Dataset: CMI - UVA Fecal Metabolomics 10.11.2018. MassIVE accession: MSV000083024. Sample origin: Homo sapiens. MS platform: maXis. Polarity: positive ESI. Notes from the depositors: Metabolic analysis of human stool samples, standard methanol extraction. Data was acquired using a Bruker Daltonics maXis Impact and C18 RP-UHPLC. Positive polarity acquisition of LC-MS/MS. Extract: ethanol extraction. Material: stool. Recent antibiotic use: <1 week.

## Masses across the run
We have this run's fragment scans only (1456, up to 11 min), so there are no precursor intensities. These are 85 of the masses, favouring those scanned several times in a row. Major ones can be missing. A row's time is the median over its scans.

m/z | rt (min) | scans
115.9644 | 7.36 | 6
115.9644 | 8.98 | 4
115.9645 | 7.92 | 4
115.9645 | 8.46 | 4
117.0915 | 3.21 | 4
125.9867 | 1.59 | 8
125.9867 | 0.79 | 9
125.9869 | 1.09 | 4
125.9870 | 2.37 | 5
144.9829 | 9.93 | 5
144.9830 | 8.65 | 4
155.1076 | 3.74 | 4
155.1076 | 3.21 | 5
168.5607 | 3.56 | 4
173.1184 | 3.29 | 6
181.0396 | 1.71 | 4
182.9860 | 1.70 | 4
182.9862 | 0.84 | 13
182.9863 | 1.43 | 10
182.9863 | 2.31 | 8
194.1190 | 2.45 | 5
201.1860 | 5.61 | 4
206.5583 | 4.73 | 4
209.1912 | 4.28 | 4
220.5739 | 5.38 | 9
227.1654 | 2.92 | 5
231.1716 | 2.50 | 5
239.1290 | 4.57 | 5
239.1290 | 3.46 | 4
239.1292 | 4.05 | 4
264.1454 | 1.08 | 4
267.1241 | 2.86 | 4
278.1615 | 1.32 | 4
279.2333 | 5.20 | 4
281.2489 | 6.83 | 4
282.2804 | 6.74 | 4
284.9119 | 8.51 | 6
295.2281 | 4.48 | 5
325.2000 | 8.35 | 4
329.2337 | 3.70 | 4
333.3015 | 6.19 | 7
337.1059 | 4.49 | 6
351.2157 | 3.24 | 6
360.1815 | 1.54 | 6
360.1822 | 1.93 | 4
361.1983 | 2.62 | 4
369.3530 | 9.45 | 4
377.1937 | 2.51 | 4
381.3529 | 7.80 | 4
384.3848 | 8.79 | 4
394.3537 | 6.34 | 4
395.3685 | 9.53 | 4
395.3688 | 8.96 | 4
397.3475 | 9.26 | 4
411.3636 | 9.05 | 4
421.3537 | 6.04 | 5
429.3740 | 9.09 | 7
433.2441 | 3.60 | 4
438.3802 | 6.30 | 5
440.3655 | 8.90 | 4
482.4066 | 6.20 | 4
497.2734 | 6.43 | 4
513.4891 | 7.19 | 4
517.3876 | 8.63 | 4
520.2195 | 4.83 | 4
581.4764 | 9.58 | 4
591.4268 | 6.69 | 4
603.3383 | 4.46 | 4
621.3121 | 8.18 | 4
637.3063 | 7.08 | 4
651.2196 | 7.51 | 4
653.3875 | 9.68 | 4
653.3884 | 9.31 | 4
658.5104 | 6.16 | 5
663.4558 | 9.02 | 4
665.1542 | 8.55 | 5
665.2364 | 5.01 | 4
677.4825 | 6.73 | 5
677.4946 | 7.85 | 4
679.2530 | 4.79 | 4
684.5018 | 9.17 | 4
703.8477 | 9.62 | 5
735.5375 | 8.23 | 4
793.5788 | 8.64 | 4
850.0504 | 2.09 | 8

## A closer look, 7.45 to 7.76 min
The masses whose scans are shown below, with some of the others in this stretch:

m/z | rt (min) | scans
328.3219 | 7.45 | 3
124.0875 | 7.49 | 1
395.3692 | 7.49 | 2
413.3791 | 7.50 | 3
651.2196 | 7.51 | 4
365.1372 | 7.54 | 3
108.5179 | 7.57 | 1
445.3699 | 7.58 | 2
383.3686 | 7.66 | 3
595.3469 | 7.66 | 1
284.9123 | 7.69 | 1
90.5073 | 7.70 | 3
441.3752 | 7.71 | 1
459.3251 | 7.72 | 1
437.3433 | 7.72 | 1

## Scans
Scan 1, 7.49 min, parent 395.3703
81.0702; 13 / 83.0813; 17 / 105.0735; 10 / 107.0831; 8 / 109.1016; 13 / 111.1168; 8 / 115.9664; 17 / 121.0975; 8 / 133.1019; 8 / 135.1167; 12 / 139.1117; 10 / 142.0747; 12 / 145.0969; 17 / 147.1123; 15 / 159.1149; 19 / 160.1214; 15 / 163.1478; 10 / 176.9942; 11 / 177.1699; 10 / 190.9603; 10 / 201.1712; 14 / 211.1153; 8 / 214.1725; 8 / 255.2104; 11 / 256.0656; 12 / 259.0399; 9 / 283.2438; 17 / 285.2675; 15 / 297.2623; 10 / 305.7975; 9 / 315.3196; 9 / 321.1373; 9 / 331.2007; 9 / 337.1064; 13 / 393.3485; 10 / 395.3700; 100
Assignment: Best ion formula, uncertain: C29H47+. A better scan would help confirm this. Some main peaks are unassigned, so the spectrum may be mixed.

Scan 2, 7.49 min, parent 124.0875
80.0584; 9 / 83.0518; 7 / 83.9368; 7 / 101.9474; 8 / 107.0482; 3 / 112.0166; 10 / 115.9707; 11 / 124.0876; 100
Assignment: Best ion formula, uncertain: C6H10N3+. A better scan would help confirm this.

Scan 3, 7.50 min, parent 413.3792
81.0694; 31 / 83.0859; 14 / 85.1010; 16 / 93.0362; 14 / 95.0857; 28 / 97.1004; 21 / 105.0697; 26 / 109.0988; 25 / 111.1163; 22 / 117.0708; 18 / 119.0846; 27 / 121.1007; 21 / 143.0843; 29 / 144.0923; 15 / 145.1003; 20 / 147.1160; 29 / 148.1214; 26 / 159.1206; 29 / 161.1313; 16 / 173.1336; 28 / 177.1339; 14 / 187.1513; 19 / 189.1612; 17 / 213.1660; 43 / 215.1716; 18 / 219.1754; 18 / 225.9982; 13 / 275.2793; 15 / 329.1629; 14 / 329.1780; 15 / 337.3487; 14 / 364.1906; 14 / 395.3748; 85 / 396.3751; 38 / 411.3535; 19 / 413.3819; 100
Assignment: Best ion formula, uncertain: C29H49O+.

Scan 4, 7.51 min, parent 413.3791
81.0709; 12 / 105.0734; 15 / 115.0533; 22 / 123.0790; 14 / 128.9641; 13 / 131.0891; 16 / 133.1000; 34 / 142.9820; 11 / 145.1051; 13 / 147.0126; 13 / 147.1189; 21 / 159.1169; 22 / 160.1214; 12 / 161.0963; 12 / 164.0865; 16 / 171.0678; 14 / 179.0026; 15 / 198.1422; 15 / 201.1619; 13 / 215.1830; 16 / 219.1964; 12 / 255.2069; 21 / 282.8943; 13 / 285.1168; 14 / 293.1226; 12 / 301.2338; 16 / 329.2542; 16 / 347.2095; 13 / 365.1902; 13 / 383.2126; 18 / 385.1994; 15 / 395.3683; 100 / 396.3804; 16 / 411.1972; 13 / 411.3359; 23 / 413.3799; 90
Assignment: The ion is C29H49O+. Some main peaks are unassigned, so the spectrum may be mixed.

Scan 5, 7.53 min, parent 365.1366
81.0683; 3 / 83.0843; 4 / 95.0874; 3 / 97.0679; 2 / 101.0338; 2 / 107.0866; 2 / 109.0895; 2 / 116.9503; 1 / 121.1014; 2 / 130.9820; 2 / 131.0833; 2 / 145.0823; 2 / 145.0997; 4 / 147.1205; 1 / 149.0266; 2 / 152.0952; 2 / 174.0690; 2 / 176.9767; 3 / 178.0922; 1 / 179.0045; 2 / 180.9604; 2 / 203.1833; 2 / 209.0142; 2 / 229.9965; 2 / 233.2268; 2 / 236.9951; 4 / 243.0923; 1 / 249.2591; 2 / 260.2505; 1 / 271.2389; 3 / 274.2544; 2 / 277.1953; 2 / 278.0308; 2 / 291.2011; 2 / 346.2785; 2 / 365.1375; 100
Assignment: Best ion formula, uncertain: C20H22NaO5+.

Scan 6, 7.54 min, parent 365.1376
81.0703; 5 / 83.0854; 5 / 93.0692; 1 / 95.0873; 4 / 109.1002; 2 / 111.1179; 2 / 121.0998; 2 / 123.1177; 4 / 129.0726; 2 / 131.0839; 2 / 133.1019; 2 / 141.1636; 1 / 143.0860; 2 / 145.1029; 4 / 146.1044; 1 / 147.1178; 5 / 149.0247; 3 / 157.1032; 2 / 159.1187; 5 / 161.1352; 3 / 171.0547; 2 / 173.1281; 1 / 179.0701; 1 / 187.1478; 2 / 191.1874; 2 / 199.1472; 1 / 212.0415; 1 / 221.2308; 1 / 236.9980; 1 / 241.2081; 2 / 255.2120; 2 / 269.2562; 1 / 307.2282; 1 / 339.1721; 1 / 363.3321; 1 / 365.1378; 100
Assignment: Best ion formula, uncertain: C20H22NaO5+. A better scan would help confirm this.

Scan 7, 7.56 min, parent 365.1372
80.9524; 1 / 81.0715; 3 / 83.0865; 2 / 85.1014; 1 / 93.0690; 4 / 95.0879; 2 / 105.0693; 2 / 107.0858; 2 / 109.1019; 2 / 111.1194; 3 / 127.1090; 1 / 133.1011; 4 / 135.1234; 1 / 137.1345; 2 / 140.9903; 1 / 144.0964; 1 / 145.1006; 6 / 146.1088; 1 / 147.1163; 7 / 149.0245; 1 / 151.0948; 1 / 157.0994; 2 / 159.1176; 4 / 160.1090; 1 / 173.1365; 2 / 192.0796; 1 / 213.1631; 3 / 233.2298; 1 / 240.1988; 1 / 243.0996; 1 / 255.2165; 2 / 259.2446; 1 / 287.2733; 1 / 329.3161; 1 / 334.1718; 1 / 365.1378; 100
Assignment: Best ion formula, uncertain: C20H22NaO5+. Confidence 0.57.
Peaks: m/z 83.0865 C6H11+; m/z 85.1014 C6H13+; m/z 93.0690 C7H9+; m/z 105.0693 C8H9+; m/z 107.0858 C8H11+; m/z 109.1019 C8H13+; m/z 133.1011 C10H13+; m/z 145.1006 C11H13+; m/z 146.1088 C11H14+•; m/z 147.1163 C11H15+; m/z 149.0245 C8H5O3+; m/z 159.1176 C12H15+; m/z 192.0796 C11H12O3+•; m/z 243.0996 C13H16NaO3+; m/z 365.1378 C20H22NaO5+ (precursor)

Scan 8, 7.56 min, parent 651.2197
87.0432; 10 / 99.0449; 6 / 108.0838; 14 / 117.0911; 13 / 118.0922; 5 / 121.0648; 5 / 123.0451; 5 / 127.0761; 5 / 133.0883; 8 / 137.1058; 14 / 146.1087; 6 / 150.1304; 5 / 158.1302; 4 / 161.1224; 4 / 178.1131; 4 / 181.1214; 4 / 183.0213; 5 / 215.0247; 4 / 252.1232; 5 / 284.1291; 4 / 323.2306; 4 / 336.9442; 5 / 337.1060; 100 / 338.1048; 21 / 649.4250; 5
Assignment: Best ion formula, uncertain: C36H36NaO10+. A better scan would help confirm this. Confidence 0.79.
Peaks: m/z 87.0432 C4H7O2+; m/z 99.0449 C5H7O2+; m/z 117.0911 C6H13O2+; m/z 121.0648 C8H9O+; m/z 123.0451 C7H7O2+; m/z 127.0761 C7H11O2+

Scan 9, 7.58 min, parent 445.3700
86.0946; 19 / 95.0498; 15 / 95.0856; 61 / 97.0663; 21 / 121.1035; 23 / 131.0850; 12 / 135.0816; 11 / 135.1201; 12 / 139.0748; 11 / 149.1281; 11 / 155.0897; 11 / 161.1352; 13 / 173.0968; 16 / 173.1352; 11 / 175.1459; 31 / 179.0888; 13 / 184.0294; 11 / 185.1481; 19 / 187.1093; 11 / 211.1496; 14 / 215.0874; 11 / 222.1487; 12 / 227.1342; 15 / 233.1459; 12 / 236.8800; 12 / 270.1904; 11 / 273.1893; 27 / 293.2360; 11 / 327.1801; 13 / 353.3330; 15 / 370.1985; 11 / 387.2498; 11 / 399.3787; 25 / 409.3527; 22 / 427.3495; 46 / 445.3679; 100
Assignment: Fragments with one fitting formula: 149.1281 C6H17N2O2+, 135.0816 C9H11O+, 95.0856 C7H11+.

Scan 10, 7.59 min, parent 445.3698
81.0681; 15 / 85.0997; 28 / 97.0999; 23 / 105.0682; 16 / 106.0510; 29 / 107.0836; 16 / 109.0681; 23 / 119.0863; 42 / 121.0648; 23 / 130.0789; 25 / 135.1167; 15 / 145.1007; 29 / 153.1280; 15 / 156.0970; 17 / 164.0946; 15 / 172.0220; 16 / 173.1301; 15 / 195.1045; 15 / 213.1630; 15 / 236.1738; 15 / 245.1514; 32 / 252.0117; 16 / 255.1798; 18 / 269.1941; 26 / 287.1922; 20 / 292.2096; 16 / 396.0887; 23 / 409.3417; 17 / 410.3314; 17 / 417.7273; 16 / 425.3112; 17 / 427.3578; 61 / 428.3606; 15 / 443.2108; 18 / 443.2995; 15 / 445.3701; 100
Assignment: The ion is C29H49O3+. Some main peaks are unassigned, so the spectrum may be mixed.

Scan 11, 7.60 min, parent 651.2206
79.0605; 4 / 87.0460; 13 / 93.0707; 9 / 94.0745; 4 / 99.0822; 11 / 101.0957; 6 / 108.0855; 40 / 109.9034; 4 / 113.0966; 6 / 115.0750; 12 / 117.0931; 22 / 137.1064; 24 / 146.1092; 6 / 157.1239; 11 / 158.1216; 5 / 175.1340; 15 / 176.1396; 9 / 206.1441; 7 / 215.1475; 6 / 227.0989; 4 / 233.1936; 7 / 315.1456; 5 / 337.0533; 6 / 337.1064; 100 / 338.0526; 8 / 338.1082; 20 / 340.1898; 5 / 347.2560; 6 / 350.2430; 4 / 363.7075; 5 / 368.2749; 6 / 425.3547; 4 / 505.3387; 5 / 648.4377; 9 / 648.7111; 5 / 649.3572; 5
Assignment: Best ion formula, uncertain: C36H36NaO10+. A better scan would help confirm this.

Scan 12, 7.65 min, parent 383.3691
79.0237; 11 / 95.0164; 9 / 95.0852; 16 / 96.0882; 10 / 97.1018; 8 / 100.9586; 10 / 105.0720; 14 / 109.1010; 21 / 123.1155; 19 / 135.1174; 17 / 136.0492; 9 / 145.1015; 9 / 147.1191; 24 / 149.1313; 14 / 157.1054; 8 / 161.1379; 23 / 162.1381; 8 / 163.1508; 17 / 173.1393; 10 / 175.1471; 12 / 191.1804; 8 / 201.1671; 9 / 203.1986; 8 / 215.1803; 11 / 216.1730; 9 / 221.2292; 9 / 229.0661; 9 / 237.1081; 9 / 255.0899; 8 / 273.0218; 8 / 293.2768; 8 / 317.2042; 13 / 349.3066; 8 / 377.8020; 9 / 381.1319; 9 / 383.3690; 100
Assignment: The ion is C28H47+. A better scan would help confirm this.

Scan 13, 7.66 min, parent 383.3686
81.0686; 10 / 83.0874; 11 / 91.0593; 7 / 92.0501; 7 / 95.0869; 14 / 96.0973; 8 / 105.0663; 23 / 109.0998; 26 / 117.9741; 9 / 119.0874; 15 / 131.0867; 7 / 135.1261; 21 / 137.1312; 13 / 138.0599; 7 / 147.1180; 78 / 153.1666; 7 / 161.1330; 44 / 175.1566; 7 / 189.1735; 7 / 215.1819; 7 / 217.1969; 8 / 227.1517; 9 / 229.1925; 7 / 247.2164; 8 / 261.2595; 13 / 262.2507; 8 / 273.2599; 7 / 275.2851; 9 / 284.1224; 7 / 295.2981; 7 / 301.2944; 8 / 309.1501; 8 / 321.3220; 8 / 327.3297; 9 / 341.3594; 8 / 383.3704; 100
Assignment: The ion is C28H47+. A better scan would help confirm this.

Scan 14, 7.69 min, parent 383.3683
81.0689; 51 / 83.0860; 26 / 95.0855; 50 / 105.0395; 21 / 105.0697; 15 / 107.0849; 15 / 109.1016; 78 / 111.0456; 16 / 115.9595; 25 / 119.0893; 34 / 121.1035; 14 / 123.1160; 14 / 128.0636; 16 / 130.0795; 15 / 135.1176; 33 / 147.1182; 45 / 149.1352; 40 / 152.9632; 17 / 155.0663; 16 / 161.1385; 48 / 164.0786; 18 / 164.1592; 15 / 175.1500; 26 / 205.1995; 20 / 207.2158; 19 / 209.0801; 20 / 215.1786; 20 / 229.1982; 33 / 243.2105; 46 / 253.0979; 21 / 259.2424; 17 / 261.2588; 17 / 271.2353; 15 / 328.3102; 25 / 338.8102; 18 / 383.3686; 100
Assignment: The ion is C28H47+.

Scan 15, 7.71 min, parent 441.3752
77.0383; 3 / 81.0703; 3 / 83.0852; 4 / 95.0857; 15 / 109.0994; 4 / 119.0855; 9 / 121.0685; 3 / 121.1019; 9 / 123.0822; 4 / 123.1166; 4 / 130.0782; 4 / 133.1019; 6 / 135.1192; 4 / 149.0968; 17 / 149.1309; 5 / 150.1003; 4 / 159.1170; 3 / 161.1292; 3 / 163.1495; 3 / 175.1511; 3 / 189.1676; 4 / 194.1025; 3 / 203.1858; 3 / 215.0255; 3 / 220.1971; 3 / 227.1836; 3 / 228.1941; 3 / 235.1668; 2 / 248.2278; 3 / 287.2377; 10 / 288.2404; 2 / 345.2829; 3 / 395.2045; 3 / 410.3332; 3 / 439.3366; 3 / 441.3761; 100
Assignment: The ion is C30H49O2+. Confidence 0.96.
Peaks: m/z 77.0383 C6H5+; m/z 81.0703 C6H9+; m/z 83.0852 C6H11+; m/z 95.0857 C7H11+; m/z 119.0855 C9H11+; m/z 121.1019 C9H13+; m/z 123.1166 C9H15+; m/z 130.0782 C10H10+•; m/z 133.1019 C10H13+; m/z 149.0968 C10H13O+; m/z 159.1170 C12H15+; m/z 163.1495 C12H19+; m/z 287.2377 C20H31O+; m/z 441.3761 C30H49O2+ (precursor)

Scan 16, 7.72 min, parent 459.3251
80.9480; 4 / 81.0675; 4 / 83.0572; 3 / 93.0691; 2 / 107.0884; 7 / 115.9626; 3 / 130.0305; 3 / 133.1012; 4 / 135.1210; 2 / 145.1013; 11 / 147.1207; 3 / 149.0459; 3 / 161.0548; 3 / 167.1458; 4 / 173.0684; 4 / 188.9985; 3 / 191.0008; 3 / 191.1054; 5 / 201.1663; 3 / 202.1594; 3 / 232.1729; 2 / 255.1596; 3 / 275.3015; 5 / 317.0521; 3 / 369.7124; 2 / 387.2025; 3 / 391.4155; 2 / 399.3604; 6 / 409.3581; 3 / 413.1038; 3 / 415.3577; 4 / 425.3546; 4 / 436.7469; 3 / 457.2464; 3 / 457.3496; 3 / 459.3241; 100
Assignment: Best ion formula, uncertain: C30H44NaO2+. This ion alone may not settle the call.

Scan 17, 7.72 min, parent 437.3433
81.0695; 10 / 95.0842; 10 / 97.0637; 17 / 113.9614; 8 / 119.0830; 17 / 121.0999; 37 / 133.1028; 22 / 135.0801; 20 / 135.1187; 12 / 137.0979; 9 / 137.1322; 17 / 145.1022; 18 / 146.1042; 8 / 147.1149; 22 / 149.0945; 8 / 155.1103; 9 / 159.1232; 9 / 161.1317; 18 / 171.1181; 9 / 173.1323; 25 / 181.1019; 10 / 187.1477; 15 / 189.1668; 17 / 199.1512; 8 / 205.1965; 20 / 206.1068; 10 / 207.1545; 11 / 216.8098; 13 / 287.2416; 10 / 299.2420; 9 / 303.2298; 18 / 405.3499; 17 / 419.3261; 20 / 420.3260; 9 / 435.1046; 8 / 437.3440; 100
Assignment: Best ion formula, uncertain: C30H45O2+. A better scan would help confirm this.

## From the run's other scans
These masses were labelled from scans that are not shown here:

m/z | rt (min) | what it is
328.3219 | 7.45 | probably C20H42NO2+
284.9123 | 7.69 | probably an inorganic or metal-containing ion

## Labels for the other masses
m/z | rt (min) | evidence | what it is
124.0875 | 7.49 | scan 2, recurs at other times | tentatively C6H10N3+ (perhaps background, or a peak's tail)
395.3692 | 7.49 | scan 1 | tentatively C29H47+ (the spectrum may be mixed)
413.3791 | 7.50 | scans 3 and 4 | tentatively C29H49O+
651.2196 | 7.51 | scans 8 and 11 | tentatively C36H36NaO10+
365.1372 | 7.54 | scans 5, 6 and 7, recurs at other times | tentatively C20H22NaO5+ (perhaps background, or a peak's tail)
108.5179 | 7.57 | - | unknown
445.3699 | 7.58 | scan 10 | probably C29H49O3+ (the spectrum may be mixed)
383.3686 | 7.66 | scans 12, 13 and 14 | probably C28H47+
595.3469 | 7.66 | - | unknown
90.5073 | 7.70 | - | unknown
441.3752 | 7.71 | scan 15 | C30H49O2+
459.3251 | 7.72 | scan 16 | tentatively C30H44NaO2+
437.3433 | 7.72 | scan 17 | tentatively C30H45O2+